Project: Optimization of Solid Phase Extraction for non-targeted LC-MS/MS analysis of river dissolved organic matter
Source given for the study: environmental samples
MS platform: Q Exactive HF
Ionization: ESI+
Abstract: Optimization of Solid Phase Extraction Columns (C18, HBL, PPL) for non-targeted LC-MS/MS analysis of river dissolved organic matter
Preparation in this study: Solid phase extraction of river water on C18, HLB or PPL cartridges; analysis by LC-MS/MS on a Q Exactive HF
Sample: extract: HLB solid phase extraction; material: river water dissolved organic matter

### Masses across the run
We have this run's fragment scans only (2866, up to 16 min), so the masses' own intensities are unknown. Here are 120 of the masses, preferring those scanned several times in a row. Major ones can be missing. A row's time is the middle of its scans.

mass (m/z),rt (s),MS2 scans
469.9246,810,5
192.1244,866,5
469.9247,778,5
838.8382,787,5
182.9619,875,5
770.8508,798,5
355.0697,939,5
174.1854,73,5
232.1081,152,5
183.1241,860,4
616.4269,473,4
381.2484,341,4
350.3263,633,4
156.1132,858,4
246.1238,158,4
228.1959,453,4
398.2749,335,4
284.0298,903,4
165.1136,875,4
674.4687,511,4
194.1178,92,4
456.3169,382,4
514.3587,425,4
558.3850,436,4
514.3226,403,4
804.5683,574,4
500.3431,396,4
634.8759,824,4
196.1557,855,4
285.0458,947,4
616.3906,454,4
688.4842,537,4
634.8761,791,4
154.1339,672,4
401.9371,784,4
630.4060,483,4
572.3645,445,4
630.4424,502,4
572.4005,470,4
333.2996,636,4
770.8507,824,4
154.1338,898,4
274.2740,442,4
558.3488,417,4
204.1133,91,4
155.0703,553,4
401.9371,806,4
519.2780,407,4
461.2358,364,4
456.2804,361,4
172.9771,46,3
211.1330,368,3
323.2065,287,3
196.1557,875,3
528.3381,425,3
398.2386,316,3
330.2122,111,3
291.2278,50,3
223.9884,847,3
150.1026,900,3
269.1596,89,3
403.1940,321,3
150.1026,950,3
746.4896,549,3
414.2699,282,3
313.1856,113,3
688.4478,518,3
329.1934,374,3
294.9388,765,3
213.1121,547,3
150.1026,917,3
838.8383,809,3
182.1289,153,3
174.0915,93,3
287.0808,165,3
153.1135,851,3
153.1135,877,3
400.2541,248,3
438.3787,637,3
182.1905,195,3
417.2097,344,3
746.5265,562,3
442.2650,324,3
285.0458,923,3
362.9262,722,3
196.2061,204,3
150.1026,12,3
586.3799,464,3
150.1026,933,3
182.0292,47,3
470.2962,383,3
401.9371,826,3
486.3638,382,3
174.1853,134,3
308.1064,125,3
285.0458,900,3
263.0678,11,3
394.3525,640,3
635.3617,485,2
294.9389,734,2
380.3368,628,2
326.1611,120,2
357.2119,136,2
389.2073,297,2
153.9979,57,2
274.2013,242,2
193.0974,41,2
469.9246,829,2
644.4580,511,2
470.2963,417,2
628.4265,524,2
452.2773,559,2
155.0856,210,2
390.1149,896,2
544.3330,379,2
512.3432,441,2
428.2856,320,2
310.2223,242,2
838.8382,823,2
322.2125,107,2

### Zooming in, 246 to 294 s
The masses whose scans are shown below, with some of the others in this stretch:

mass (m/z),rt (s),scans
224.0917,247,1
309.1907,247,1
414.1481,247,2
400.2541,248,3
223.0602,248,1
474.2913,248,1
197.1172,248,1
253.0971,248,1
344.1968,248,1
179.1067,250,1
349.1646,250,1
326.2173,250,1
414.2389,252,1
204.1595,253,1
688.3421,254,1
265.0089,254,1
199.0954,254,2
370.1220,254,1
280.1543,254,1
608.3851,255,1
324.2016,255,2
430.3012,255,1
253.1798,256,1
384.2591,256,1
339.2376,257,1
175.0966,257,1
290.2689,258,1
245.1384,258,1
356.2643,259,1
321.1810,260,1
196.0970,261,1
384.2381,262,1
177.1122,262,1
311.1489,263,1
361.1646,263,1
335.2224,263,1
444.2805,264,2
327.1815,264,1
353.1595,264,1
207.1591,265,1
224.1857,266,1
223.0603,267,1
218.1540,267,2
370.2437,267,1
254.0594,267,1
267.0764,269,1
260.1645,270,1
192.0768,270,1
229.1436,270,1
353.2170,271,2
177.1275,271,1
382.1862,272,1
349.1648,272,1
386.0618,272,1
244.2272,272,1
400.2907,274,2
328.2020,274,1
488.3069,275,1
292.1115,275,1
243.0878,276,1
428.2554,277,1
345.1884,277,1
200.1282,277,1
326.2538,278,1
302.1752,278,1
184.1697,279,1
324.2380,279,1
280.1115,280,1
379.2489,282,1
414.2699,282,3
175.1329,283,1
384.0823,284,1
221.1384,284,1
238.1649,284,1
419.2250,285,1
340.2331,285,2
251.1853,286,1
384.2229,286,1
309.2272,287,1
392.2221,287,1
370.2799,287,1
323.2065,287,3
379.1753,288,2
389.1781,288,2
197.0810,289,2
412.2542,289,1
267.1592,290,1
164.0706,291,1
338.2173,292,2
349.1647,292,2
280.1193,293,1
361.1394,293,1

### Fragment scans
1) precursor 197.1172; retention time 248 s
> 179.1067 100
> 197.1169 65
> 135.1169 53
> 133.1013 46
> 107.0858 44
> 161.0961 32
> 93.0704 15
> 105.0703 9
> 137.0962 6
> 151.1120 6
Putatively Loliolide (C11H16O3, [M+H]+): CC1(C)CC(O)CC2(C)OC(=O)C=C12.
Annotated peaks:
- 93.0704 = C7H9+
- 105.0703 = C8H9+ (C3H8O3 lost)
- 107.0858 = C8H11+ (C3H6O3 lost)
- 133.1013 = C10H13+ (CH2O2 + H2O lost)
- 135.1169 = C10H15+ (CH2O3 lost)
- 137.0962 = C9H13O+ (C2H4O2 lost)
- 151.1120 = C10H15O+ (CH2O2 lost)
- 161.0961 = C11H13O+ (2 H2O lost)
- 179.1067 = C11H15O2+ (H2O lost)
- 197.1169 = precursor

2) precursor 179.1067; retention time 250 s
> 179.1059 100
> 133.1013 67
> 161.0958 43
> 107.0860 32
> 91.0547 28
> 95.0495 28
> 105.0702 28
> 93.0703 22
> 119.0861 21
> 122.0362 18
Elutes with scan 1, and together they fit one molecule, C11H16O3, as [M+H]+ there and [M+H-H2O]+ here. So this ion is probably C11H15O2+.
Annotated peaks:
- 91.0547 = C7H7+ (C4H8O2 lost)
- 93.0703 = C7H9+ (C4H6O2 lost)
- 95.0495 = C6H7O+ (C5H8O lost)
- 105.0702 = C8H9+ (C3H6O2 lost)
- 107.0860 = C8H11+ (C3H4O2 lost)
- 119.0861 = C9H11+ (C2H4O2 lost)
- 122.0362 = C7H6O2+•
- 133.1013 = C10H13+ (CH2O2 lost)
- 161.0958 = C11H13O+ (H2O lost)
- 179.1059 = precursor

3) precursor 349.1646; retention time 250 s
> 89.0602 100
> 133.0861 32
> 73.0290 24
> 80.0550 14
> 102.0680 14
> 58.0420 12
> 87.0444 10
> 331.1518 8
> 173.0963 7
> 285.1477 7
Likely formula C19H24O6 ([M+H]+, ion C19H25O6+). (p = 0.96).
Annotated peaks:
- 73.0290 = C3H5O2+
- 87.0444 = C4H7O2+
- 89.0602 = C4H9O2+
- 133.0861 = C6H13O3+
- 173.0963 = C12H13O+

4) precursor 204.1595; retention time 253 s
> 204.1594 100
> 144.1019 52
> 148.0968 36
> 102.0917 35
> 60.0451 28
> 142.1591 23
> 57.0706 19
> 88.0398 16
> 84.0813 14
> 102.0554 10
Ion formula C10H22NO3+; adduct and structure open. (p = 1.00). Likely class: Carboxylic acids and derivatives.
Annotated peaks:
- 57.0706 = C4H9+
- 60.0451 = C2H6NO+
- 84.0813 = C5H10N+
- 88.0398 = C3H6NO2+
- 102.0554 = C4H8NO2+
- 102.0917 = C5H12NO+
- 142.1591 = C9H20N+ (CH2O3 lost)
- 144.1019 = C7H14NO2+ (C3H8O lost)
- 148.0968 = C6H14NO3+ (C4H8 lost)
- 204.1594 = precursor

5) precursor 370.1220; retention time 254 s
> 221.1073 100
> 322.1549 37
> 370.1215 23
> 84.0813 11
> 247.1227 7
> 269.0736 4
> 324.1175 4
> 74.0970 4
Likely formula C19H19N3O3S ([M+H]+, ion C19H20N3O3S+). (p = 0.97). Likely class: Benzothiazepines.
Annotated peaks:
- 74.0970 = C4H12N+
- 84.0813 = C5H10N+
- 221.1073 = C15H13N2+
- 247.1227 = C17H15N2+
- 322.1549 = C19H20N3O2+ (OS lost)
- 324.1175 = C18H18N3OS+ (CH2O2 lost)
- 370.1215 = precursor
Candidates for C19H19N3O3S [M+H]+, with the chance of each:
- O=C(O)CN1CCN(C2=Nc3ccccc3S(=O)c3ccccc32)CC1 (in silico) (0.22)
- not listed (0.78)

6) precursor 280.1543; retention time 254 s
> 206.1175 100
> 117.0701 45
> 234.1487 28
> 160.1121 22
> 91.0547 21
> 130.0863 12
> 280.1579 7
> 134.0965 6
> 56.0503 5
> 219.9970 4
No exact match. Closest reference: a known compound, O=C(O)C(CO)NCCCc1ccccc1 ([M+H]+ 224.1281), shifted by +56.0262 (+C3H4O). Ion C15H22NO4+, neutral C15H21NO4. The formula is firmer than the structure.
Annotated peaks:
- 56.0503 = C3H6N+
- 91.0547 = C7H7+
- 117.0701 = C9H9+
- 130.0863 = C6H12NO2+
- 160.1121 = C11H14N+
- 206.1175 = C12H16NO2+ (C3H6O2 lost)
- 234.1487 = C14H20NO2+ (CH2O2 lost)
- 280.1579 = precursor

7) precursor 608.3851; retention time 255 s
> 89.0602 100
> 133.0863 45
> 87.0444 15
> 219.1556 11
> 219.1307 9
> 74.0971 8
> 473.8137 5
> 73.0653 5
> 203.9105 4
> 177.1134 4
Ion formula C26H58NO14+; adduct and structure open. (p = 0.99). Likely class: Organooxygen compounds.
Annotated peaks:
- 73.0653 = C4H9O+
- 87.0444 = C4H7O2+
- 89.0602 = C4H9O2+
- 133.0863 = C6H13O3+

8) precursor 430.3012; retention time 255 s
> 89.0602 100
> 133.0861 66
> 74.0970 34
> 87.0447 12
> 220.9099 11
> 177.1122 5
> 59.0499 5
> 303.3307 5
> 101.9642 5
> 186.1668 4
Ion formula C19H44NO9+; adduct and structure open. (p = 0.99).
Annotated peaks:
- 59.0499 = C3H7O+
- 87.0447 = C4H7O2+
- 89.0602 = C4H9O2+
- 133.0861 = C6H13O3+
- 177.1122 = C8H17O4+

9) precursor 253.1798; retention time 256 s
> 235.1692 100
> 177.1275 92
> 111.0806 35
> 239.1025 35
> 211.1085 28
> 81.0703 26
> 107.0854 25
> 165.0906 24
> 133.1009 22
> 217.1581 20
Likely formula C15H24O3 ([M+H]+, ion C15H25O3+). (p = 0.96).
Annotated peaks:
- 81.0703 = C6H9+
- 107.0854 = C8H11+
- 111.0806 = C7H11O+
- 133.1009 = C10H13+
- 165.0906 = C10H13O2+ (C5H12O lost)
- 177.1275 = C12H17O+ (C3H8O2 lost)
- 217.1581 = C15H21O+ (2 H2O lost)
- 235.1692 = C15H23O2+ (H2O lost)

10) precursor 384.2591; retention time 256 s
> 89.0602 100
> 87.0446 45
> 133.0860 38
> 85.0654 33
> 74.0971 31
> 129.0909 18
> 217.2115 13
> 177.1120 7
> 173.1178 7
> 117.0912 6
Ion formula C17H38NO8+; adduct and structure open. (p = 1.00). Likely class: Organooxygen compounds.
Annotated peaks:
- 85.0654 = C5H9O+
- 87.0446 = C4H7O2+
- 89.0602 = C4H9O2+
- 117.0912 = C6H13O2+
- 129.0909 = C7H13O2+
- 133.0860 = C6H13O3+
- 173.1178 = C9H17O3+
- 177.1120 = C8H17O4+

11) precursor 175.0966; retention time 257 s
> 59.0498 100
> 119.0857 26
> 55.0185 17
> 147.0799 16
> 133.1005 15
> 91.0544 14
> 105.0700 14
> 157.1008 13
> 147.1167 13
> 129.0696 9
Likely formula C8H14O4 ([M+H]+, ion C8H15O4+). (p = 0.79).
Annotated peaks:
- 55.0185 = C3H3O+
- 59.0498 = C3H7O+
- 91.0544 = C7H7+

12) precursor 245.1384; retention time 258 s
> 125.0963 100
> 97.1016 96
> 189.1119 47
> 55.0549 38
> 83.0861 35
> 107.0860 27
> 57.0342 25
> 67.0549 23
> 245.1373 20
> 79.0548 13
Ion formula C12H21O5+; adduct and structure open. (p = 1.00).
Annotated peaks:
- 55.0549 = C4H7+
- 57.0342 = C3H5O+
- 67.0549 = C5H7+
- 79.0548 = C6H7+
- 83.0861 = C6H11+
- 97.1016 = C7H13+
- 107.0860 = C8H11+
- 125.0963 = C8H13O+
- 189.1119 = C9H17O4+ (C3H4O lost)
- 245.1373 = precursor

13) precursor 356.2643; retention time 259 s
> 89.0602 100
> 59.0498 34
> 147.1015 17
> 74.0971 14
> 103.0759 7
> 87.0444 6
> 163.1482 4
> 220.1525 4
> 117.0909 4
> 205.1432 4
Likely formula C16H34O7 ([M+NH4]+, ion C16H38NO7+). (p = 0.98). Likely class: Organooxygen compounds.
Annotated peaks:
- 59.0498 = C3H7O+
- 87.0444 = C4H7O2+
- 89.0602 = C4H9O2+
- 103.0759 = C5H11O2+
- 147.1015 = C7H15O3+
- 163.1482 = C12H19+
Candidates for C16H34O7 [M+NH4]+, with the chance of each:
- CC(O)COC(C)COC(C)COC(C)COCCOCCO (0.35)
- CC(CO)OCC(C)OCC(C)OCC(C)OCCOCCO (in silico) (0.13)
- CC(COCCO)OCC(C)OCC(C)OCC(C)OCCO (0.04)
- not listed (0.48)

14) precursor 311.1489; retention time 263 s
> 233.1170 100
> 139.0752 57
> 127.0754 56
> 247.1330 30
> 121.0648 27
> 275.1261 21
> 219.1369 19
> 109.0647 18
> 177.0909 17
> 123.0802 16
Likely formula C16H22O6 ([M+H]+, ion C16H23O6+). (p = 0.91).
Annotated peaks:
- 109.0647 = C7H9O+
- 121.0648 = C8H9O+
- 123.0802 = C8H11O+
- 127.0754 = C7H11O2+
- 139.0752 = C8H11O2+
- 177.0909 = C11H13O2+
- 233.1170 = C14H17O3+ (C2H6O3 lost)
- 247.1330 = C15H19O3+ (CH2O2 + H2O lost)

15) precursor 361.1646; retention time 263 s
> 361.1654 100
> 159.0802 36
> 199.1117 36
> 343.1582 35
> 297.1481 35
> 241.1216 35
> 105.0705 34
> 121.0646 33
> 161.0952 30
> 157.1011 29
Ion formula C20H25O6+; adduct and structure open. (p = 1.00).
Annotated peaks:
- 105.0705 = C8H9+
- 121.0646 = C8H9O+
- 157.1011 = C12H13+
- 159.0802 = C11H11O+
- 199.1117 = C14H15O+
- 297.1481 = C19H21O3+ (CH2O2 + H2O lost)
- 361.1654 = precursor

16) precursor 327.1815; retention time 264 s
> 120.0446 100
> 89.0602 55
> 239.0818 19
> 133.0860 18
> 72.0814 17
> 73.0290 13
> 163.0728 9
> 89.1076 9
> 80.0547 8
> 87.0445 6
Likely formula C18H22N4O2 ([M+H]+, ion C18H23N4O2+). (p = 0.90). Likely class: Benzene and substituted derivatives.
Annotated peaks:
- 72.0814 = C4H10N+
- 73.0290 = C3H5O2+
- 87.0445 = C4H7O2+
- 89.1076 = C4H13N2+
- 120.0446 = C7H6NO+
- 239.0818 = C14H11N2O2+ (C4H12N2 lost)

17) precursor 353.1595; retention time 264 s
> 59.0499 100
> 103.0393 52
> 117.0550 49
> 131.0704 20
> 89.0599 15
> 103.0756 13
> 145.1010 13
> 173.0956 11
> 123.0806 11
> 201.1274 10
Likely formula C18H24O7 ([M+H]+, ion C18H25O7+). (p = 0.91).
Annotated peaks:
- 59.0499 = C3H7O+
- 89.0599 = C4H9O2+
- 103.0393 = C4H7O3+
- 103.0756 = C5H11O2+
- 117.0550 = C5H9O3+
- 123.0806 = C8H11O+
- 131.0704 = C6H11O3+
- 145.1010 = C11H13+
- 173.0956 = C12H13O+
- 201.1274 = C14H17O+

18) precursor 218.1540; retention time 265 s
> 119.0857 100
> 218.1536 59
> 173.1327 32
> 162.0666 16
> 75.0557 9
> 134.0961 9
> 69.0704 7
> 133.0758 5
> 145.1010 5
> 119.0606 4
Ion formula C14H20NO+; adduct and structure open. (p = 0.99). Likely class: Benzene and substituted derivatives.
Annotated peaks:
- 69.0704 = C5H9+
- 119.0857 = C9H11+ (C5H9NO lost)
- 134.0961 = C9H12N+ (C5H8O lost)
- 145.1010 = C11H13+ (C3H7NO lost)
- 173.1327 = C13H17+ (CH3NO lost)
- 218.1536 = precursor

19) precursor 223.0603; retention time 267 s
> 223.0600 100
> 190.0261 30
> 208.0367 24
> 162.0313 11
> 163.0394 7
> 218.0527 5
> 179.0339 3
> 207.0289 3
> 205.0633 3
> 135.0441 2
Likely formula C11H10O5 ([M+H]+, ion C11H11O5+). (p = 0.98).
Annotated peaks:
- 135.0441 = C8H7O2+ (C3H4O3 lost)
- 162.0313 = C9H6O3+•
- 163.0394 = C9H7O3+ (C2H4O2 lost)
- 179.0339 = C9H7O4+ (C2H4O lost)
- 190.0261 = C10H6O4+•
- 207.0289 = C10H7O5+ (CH4 lost)
- 208.0367 = C10H8O5+•
- 223.0600 = precursor
Candidates for C11H10O5 [M+H]+, with the chance of each:
- Fraxidin, COc1cc2ccc(=O)oc2c(O)c1OC (0.06)
- Isofraxidin, COc1cc2ccc(=O)oc2c(OC)c1O (0.05)
- 6-hydroxy-7,8-dimethoxycoumarin, COc1c(O)cc2ccc(=O)oc2c1OC (0.03)
- not listed (0.86)

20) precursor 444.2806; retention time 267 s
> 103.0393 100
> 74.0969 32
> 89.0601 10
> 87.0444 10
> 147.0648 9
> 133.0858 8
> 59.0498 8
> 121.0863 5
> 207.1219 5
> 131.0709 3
Ion formula C19H42NO10+; adduct and structure open. (p = 0.99). Likely class: Carboxylic acids and derivatives.
Annotated peaks:
- 59.0498 = C3H7O+
- 87.0444 = C4H7O2+
- 89.0601 = C4H9O2+
- 103.0393 = C4H7O3+
- 121.0863 = C5H13O3+
- 133.0858 = C6H13O3+
- 147.0648 = C6H11O4+

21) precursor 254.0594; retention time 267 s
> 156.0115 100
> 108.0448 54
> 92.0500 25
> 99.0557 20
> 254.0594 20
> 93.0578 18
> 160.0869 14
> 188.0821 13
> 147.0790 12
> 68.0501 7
Likely formula C10H11N3O3S ([M+H]+, ion C10H12N3O3S+). (p = 1.00).
Annotated peaks:
- 68.0501 = C4H6N+
- 92.0500 = C6H6N+
- 93.0578 = C6H7N+•
- 99.0557 = C4H7N2O+
- 108.0448 = C6H6NO+
- 147.0790 = C8H9N3+•
- 156.0115 = C6H6NO2S+ (C4H6N2O lost)
- 160.0869 = C9H10N3+ (CH2O3S lost)
- 188.0821 = C10H10N3O+ (H2O2S lost)
- 254.0594 = precursor

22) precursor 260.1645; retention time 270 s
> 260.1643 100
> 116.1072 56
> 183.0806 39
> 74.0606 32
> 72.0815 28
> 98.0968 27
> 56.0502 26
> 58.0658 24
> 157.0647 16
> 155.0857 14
Likely formula C16H21NO2 ([M+H]+, ion C16H22NO2+). (p = 1.00).
Annotated peaks:
- 56.0502 = C3H6N+
- 58.0658 = C3H8N+
- 72.0815 = C4H10N+
- 74.0606 = C3H8NO+
- 98.0968 = C6H12N+
- 116.1072 = C6H14NO+
- 155.0857 = C12H11+
- 157.0647 = C11H9O+
- 183.0806 = C13H11O+
- 260.1643 = precursor

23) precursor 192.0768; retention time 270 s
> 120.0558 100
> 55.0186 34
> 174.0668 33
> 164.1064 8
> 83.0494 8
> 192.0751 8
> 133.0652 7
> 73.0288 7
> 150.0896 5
Likely formula C9H9N3O2 ([M+H]+, ion C9H10N3O2+). (p = 0.94).
Annotated peaks:
- 55.0186 = C3H3O+
- 73.0288 = C3H5O2+
- 83.0494 = C5H7O+
- 120.0558 = C6H6N3+ (C3H4O2 lost)
- 174.0668 = C9H8N3O+ (H2O lost)
- 192.0751 = precursor
Candidates for C9H9N3O2 [M+H]+, with the chance of each:
- 3-(benzotriazol-2-yl)propanoic acid, O=C(O)CCn1nc2ccccc2n1 (0.18)
- not listed (0.82)

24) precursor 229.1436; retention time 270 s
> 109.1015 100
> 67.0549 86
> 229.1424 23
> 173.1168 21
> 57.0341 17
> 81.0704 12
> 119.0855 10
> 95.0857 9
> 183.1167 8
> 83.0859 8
Likely formula C12H20O4 ([M+H]+, ion C12H21O4+). (p = 0.92).
Annotated peaks:
- 57.0341 = C3H5O+
- 67.0549 = C5H7+
- 81.0704 = C6H9+
- 83.0859 = C6H11+
- 95.0857 = C7H11+
- 109.1015 = C8H13+
- 119.0855 = C9H11+
- 173.1168 = C9H17O3+ (C3H4O lost)
- 229.1424 = precursor

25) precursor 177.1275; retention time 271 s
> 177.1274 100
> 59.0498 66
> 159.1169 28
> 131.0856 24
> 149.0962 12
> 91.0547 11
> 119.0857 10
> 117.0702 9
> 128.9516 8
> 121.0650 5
Ion formula C12H17O+; adduct and structure open. (p = 0.99).
Annotated peaks:
- 59.0498 = C3H7O+
- 91.0547 = C7H7+ (C5H10O lost)
- 117.0702 = C9H9+ (C3H8O lost)
- 119.0857 = C9H11+ (C3H6O lost)
- 121.0650 = C8H9O+ (C4H8 lost)
- 131.0856 = C10H11+ (C2H6O lost)
- 149.0962 = C10H13O+ (C2H4 lost)
- 159.1169 = C12H15+ (H2O lost)
- 177.1274 = precursor

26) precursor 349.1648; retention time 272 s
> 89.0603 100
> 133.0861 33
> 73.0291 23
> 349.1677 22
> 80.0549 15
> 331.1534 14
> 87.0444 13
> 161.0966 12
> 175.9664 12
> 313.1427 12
Likely formula C19H24O6 ([M+H]+, ion C19H25O6+). (p = 0.91).
Annotated peaks:
- 73.0291 = C3H5O2+
- 87.0444 = C4H7O2+
- 89.0603 = C4H9O2+
- 133.0861 = C6H13O3+
- 161.0966 = C11H13O+
- 349.1677 = precursor

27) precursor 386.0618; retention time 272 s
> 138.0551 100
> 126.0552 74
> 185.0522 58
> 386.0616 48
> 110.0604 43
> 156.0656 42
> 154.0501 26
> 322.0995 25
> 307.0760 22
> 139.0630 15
Likely formula C15H13F2N3O5S ([M+H]+, ion C15H14F2N3O5S+). (p = 0.95). Likely class: Benzimidazoles.
Annotated peaks:
- 126.0552 = C6H8NO2+
- 138.0551 = C7H8NO2+
- 139.0630 = C7H9NO2+•
- 307.0760 = C14H11F2N3O3+•
- 322.0995 = C15H14F2N3O3+ (O2S lost)
- 386.0616 = precursor
Candidates for C15H13F2N3O5S [M+H]+, with the chance of each:
- COc1c(CS(=O)(=O)c2nc3ccc(OC(F)F)cc3[nH]2)[nH]ccc1=O (in silico) (0.18)
- not listed (0.82)

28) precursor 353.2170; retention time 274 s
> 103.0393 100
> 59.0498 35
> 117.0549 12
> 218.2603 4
Ion formula C16H33O8+; adduct and structure open. (p = 0.99).
Annotated peaks:
- 59.0498 = C3H7O+
- 103.0393 = C4H7O3+
- 117.0549 = C5H9O3+

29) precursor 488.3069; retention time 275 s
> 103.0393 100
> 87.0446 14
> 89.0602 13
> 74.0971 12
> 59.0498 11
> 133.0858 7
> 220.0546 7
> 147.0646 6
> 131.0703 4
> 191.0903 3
Likely formula C21H42O11 ([M+NH4]+, ion C21H46NO11+). (p = 0.98). Likely class: Carboxylic acids and derivatives.
Annotated peaks:
- 59.0498 = C3H7O+
- 87.0446 = C4H7O2+
- 89.0602 = C4H9O2+
- 103.0393 = C4H7O3+
- 133.0858 = C6H13O3+
- 147.0646 = C6H11O4+
Candidates for C21H42O11 [M+NH4]+, with the chance of each:
- CC(C)(C)OC(=O)COCCOCCOCCOCCOCCOCCOCCOCO (in silico) (0.15)
- CCOC(=O)COCCOCCOCCOCCOCCOCCOCCOCCOC (0.04)
- not listed (0.81)

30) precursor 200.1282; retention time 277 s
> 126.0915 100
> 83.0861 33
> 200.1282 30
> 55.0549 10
Likely formula C10H17NO3 ([M+H]+, ion C10H18NO3+). (p = 0.96).
Annotated peaks:
- 55.0549 = C4H7+
- 83.0861 = C6H11+
- 126.0915 = C7H12NO+ (C3H6O2 lost)
- 200.1282 = precursor

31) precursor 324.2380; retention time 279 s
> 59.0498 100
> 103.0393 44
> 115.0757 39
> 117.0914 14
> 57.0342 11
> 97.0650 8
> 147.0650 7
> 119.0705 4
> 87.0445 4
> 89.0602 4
Likely formula C15H30O6 ([M+NH4]+, ion C15H34NO6+). (p = 0.98).
Annotated peaks:
- 57.0342 = C3H5O+
- 59.0498 = C3H7O+
- 87.0445 = C4H7O2+
- 97.0650 = C6H9O+
- 103.0393 = C4H7O3+
- 115.0757 = C6H11O2+
- 117.0914 = C6H13O2+
- 119.0705 = C5H11O3+
- 147.0650 = C6H11O4+

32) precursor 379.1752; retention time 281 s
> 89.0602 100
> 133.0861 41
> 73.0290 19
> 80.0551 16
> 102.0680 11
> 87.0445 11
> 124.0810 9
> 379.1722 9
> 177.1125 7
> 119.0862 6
Likely formula C20H26O7 ([M+H]+, ion C20H27O7+). (p = 0.86).
Annotated peaks:
- 73.0290 = C3H5O2+
- 87.0445 = C4H7O2+
- 89.0602 = C4H9O2+
- 119.0862 = C9H11+
- 133.0861 = C6H13O3+
- 177.1125 = C8H17O4+
- 379.1722 = precursor

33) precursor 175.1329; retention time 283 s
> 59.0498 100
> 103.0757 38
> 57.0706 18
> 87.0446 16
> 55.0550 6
Ion formula C9H19O3+; adduct and structure open. (p = 1.00).
Annotated peaks:
- 55.0550 = C4H7+
- 57.0706 = C4H9+
- 59.0498 = C3H7O+
- 87.0446 = C4H7O2+ (C5H12O lost)
- 103.0757 = C5H11O2+ (C4H8O lost)

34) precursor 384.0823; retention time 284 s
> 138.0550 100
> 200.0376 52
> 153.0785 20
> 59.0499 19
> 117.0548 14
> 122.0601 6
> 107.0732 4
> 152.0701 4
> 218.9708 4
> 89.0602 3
Putatively Pantoprazole (C16H15F2N3O4S, [M+H]+): c1cc2nc(S(=O)Cc3nccc(OC)c3OC)[nH]c2cc1OC(F)F. (Organoheterocyclic compounds / Benzimidazoles).
Annotated peaks:
- 122.0601 = C7H8NO+
- 138.0550 = C7H8NO2+
- 152.0701 = C8H10NO2+
- 153.0785 = C8H11NO2+•
- 200.0376 = C8H10NO3S+

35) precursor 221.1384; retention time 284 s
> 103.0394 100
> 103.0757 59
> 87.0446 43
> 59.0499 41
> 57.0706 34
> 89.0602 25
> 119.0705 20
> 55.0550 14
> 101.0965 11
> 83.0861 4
Likely formula C10H20O5 ([M+H]+, ion C10H21O5+). (p = 0.96).
Annotated peaks:
- 55.0550 = C4H7+
- 57.0706 = C4H9+
- 59.0499 = C3H7O+
- 83.0861 = C6H11+
- 87.0446 = C4H7O2+
- 89.0602 = C4H9O2+
- 101.0965 = C6H13O+
- 103.0394 = C4H7O3+
- 103.0757 = C5H11O2+
- 119.0705 = C5H11O3+
Candidates for C10H20O5 [M+H]+, with the chance of each:
- 2-[2-(2-butoxyethoxy)ethoxy]acetic acid, CCCCOCCOCCOCC(=O)O (0.34)
- not listed (0.66)

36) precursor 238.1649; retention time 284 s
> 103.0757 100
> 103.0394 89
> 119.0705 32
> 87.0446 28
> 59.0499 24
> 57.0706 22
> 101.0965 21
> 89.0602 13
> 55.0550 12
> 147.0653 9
Comes out with scan 35, and the two masses fit one molecule, C10H20O5, as [M+H]+ there and [M+NH4]+ here. The ion is then C10H24NO5+.
Annotated peaks:
- 55.0550 = C4H7+
- 57.0706 = C4H9+
- 59.0499 = C3H7O+
- 87.0446 = C4H7O2+
- 89.0602 = C4H9O2+
- 101.0965 = C6H13O+
- 103.0394 = C4H7O3+
- 103.0757 = C5H11O2+
- 119.0705 = C5H11O3+
Candidates for C10H20O5 [M+NH4]+, with the chance of each:
- 2-[2-(2-butoxyethoxy)ethoxy]acetic acid, CCCCOCCOCCOCC(=O)O (0.42)
- not listed (0.58)

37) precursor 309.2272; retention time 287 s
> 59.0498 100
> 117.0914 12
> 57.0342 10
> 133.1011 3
Likely formula C15H32O6 ([M+H]+, ion C15H33O6+). (p = 0.95).
Annotated peaks:
- 57.0342 = C3H5O+
- 59.0498 = C3H7O+
- 117.0914 = C6H13O2+
Candidates for C15H32O6 [M+H]+, with the chance of each:
- PPG (5), CC(O)COC(C)COC(C)COC(C)COC(C)CO (0.28)
- CC(O)COCC(C)OC(C)COCC(C)OC(C)CO (0.08)
- CC(O)COC(C)COCC(C)OCC(C)OCC(C)O (0.04)
- OCCCOCCCOCCCOCCCOCCCO (0.03)
- not listed (0.57)

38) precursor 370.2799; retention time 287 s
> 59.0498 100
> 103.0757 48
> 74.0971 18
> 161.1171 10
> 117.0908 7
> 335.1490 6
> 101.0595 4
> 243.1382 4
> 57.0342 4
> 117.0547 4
Likely formula C17H36O7 ([M+NH4]+, ion C17H40NO7+). (p = 0.95). Likely class: Organooxygen compounds.
Annotated peaks:
- 59.0498 = C3H7O+
- 101.0595 = C5H9O2+
- 103.0757 = C5H11O2+
- 117.0908 = C6H13O2+
- 161.1171 = C8H17O3+
Candidates for C17H36O7 [M+NH4]+, with the chance of each:
- CC(O)COC(C)COC(C)COC(C)COC(C)COCCO (in silico) (0.10)
- CC(CO)OCC(C)OCC(C)OCC(C)OCC(C)OCCO (in silico) (0.03)
- not listed (0.87)

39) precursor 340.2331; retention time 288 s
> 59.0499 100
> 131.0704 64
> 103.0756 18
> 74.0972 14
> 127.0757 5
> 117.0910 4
Likely formula C15H30O7 ([M+NH4]+, ion C15H34NO7+). (p = 0.97). Likely class: Organooxygen compounds.
Annotated peaks:
- 59.0499 = C3H7O+
- 103.0756 = C5H11O2+
- 117.0910 = C6H13O2+
- 127.0757 = C7H11O2+
- 131.0704 = C6H11O3+
Candidates for C15H30O7 [M+NH4]+, with the chance of each:
- CC(O)COC(C)COC(C)COC(C)COC(C)C(=O)O (in silico) (0.17)
- not listed (0.83)

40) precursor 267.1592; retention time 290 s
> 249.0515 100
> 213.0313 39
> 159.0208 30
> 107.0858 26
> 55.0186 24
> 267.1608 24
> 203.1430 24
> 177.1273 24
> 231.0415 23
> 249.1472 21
Ion formula C15H23O4+; adduct and structure open.

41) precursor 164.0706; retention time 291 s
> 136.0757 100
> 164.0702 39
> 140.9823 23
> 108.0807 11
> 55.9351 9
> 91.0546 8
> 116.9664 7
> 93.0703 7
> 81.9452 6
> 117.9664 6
Ion formula C9H10NO2+; adduct and structure open. (p = 1.00).
Annotated peaks:
- 91.0546 = C7H7+ (C2H3NO2 lost)
- 93.0703 = C7H9+ (C2HNO2 lost)
- 108.0807 = C7H10N+ (C2O2 lost)
- 136.0757 = C8H10NO+ (CO lost)
- 164.0702 = precursor

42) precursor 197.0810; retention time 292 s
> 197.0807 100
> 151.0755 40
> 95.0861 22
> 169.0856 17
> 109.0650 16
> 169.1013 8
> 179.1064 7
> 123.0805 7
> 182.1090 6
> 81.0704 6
[M+H]+ of C10H12O4; a weak lead is Cantharidin, CC12C(=O)OC(=O)C1(C)C1CCC2O1 or something close to it. (p = 0.51).
Annotated peaks:
- 81.0704 = C6H9+
- 95.0861 = C7H11+
- 109.0650 = C7H9O+ (C3H4O3 lost)
- 123.0805 = C8H11O+ (C2H2O3 lost)
- 151.0755 = C9H11O2+ (CH2O2 lost)
- 169.0856 = C9H13O3+ (CO lost)
- 197.0807 = precursor
Candidates for C10H12O4 [M+H]+, with the chance of each:
- Cantharidin, CC12C(=O)OC(=O)C1(C)C1CCC2O1 (0.32)
- 1,6-dimethyl-4,10-dioxatricyclo[5.2.1.02,6]decane-3,5-dione, CC12CCC(O1)C1(C)C(=O)OC(=O)C21 (0.08)
- 3,3,6,6-tetramethylcyclohexane-1,2,4,5-tetrone, CC1(C)C(=O)C(=O)C(C)(C)C(=O)C1=O (0.06)
- CC1(C)C2CCC1(C(=O)O)C(=O)C2=O (0.04)
- CC12CCC(C(=O)C1=O)C2(C)C(=O)O (0.03)
- not listed (0.47)

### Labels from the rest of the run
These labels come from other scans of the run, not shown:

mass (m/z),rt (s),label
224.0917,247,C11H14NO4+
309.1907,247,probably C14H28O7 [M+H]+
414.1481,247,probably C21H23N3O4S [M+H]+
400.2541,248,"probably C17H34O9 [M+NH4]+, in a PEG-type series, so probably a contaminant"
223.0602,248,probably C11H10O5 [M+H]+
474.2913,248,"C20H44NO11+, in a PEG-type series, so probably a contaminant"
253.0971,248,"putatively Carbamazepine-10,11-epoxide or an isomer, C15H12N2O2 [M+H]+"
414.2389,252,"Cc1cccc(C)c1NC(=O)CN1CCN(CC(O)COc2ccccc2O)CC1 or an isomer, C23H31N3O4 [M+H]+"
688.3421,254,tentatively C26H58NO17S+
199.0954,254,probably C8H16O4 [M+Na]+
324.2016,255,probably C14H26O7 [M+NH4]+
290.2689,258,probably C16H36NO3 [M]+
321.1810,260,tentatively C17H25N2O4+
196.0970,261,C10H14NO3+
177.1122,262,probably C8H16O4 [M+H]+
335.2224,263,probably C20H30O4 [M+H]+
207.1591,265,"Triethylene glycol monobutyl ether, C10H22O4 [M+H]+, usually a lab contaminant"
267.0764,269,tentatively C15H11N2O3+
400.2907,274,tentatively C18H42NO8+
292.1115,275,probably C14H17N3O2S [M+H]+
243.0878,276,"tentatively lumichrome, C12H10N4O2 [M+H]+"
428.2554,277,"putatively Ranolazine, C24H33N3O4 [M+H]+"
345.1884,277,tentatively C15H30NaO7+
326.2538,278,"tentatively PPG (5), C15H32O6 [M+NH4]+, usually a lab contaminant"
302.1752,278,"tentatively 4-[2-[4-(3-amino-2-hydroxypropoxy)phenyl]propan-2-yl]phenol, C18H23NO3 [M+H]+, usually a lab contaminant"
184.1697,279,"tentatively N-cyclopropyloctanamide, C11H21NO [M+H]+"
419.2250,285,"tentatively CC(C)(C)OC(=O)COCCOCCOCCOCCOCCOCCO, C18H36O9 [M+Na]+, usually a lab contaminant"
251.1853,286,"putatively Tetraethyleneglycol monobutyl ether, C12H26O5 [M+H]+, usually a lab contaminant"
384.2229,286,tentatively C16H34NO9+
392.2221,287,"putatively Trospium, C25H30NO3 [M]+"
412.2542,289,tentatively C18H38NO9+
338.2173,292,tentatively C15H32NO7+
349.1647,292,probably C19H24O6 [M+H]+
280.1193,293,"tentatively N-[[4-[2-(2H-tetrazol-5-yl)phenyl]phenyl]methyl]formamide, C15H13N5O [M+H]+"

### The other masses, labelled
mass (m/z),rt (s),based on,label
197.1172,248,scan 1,"putatively Loliolide, C11H16O3 [M+H]+"
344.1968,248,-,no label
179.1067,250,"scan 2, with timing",probably [M+H-H2O]+ of the molecule that gives 197.1172 (putatively Loliolide)
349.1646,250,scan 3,probably C19H24O6 [M+H]+
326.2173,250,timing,probably [M+NH4]+ of the molecule that gives 309.1907 (C14H28O7)
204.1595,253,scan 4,C10H22NO3+
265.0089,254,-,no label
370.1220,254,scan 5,probably C19H19N3O3S [M+H]+
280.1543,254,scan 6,probably C15H21NO4 [M+H]+
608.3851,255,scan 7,C26H58NO14+
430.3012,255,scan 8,C19H44NO9+
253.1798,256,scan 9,probably C15H24O3 [M+H]+
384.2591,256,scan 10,"C17H38NO8+, in a PEG-type series, so probably a contaminant"
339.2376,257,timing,probably [M+H]+ of the molecule that gives 356.2643 (C16H34O7)
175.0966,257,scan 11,probably C8H14O4 [M+H]+
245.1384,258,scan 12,C12H21O5+
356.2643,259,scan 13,probably C16H34O7 [M+NH4]+
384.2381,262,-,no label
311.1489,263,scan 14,probably C16H22O6 [M+H]+
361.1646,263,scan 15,C20H25O6+
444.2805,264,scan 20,"C19H42NO10+, in a PEG-type series, so probably a contaminant"
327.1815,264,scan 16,probably C18H22N4O2 [M+H]+
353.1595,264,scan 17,probably C18H24O7 [M+H]+
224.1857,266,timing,"probably [M+NH4]+ of the molecule that gives 207.1591 (Triethylene glycol monobutyl ether), usually a lab contaminant"
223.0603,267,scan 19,probably C11H10O5 [M+H]+
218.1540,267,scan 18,C14H20NO+
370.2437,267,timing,probably [2M+NH4]+ of the molecule that gives 177.1122 (C8H16O4)
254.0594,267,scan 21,probably C10H11N3O3S [M+H]+
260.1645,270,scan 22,probably C16H21NO2 [M+H]+
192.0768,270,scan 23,probably C9H9N3O2 [M+H]+
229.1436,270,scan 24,probably C12H20O4 [M+H]+
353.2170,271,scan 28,C16H33O8+
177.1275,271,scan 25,C12H17O+
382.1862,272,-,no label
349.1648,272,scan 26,probably C19H24O6 [M+H]+
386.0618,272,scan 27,probably C15H13F2N3O5S [M+H]+
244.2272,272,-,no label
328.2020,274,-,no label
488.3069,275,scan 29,"probably C21H42O11 [M+NH4]+, in a PEG-type series, so probably a contaminant"
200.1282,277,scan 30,probably C10H17NO3 [M+H]+
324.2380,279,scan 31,probably C15H30O6 [M+NH4]+
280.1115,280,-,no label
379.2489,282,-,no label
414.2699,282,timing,"probably [M+NH4]+ of the molecule that gives 419.2250 (tentatively CC(C)(C)OC(=O)COCCOCCOCCOCCOCCOCCO), usually a lab contaminant"
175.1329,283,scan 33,C9H19O3+
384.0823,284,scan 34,"putatively Pantoprazole, C16H15F2N3O4S [M+H]+"
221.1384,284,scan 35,probably C10H20O5 [M+H]+
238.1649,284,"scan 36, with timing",probably [M+NH4]+ of the molecule that gives 221.1384 (C10H20O5)
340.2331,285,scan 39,"probably C15H30O7 [M+NH4]+, in a PEG-type series, so probably a contaminant"
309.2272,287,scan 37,probably C15H32O6 [M+H]+
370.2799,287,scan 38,"probably C17H36O7 [M+NH4]+, in a PEG-type series, so probably a contaminant"
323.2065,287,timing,"probably [M+H]+ of the molecule that gives 340.2331 (C15H30O7), in a PEG-type series, so probably a contaminant"
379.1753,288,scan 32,probably C20H26O7 [M+H]+
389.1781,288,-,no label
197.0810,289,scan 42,"tentatively Cantharidin or an isomer, C10H12O4 [M+H]+"
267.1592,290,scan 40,probably C15H23O4+
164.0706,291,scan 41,C9H10NO2+
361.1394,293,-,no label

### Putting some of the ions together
- At 247 s, 2 masses probably come from one molecule, C14H28O7: 309.1907 [M+H]+ and 326.2173 [M+NH4]+.
- At 248 s, 2 masses probably come from one molecule, putatively Loliolide (C11H16O3): 197.1172 [M+H]+ and 179.1067 [M+H-H2O]+.
- At 259 s, 2 masses probably come from one molecule, C16H34O7: 356.2643 [M+NH4]+ and 339.2376 [M+H]+.
- At 262 s, 2 masses probably come from one molecule, C8H16O4: 177.1122 [M+H]+ and 370.2437 [2M+NH4]+.
- At 265 s, 2 masses probably come from one molecule, Triethylene glycol monobutyl ether (C10H22O4), usually a lab contaminant: 207.1591 [M+H]+ and 224.1857 [M+NH4]+.
- At 284 s, 2 masses probably come from one molecule, C10H20O5: 221.1384 [M+H]+ and 238.1649 [M+NH4]+.
- At 285 s, 2 masses probably come from one molecule, tentatively CC(C)(C)OC(=O)COCCOCCOCCOCCOCCOCCO (C18H36O9), usually a lab contaminant: 419.2250 [M+Na]+ and 414.2699 [M+NH4]+.
- At 285 s, 2 masses probably come from one molecule, C15H30O7, in a PEG-type series, so probably a contaminant: 340.2331 [M+NH4]+ and 323.2065 [M+H]+.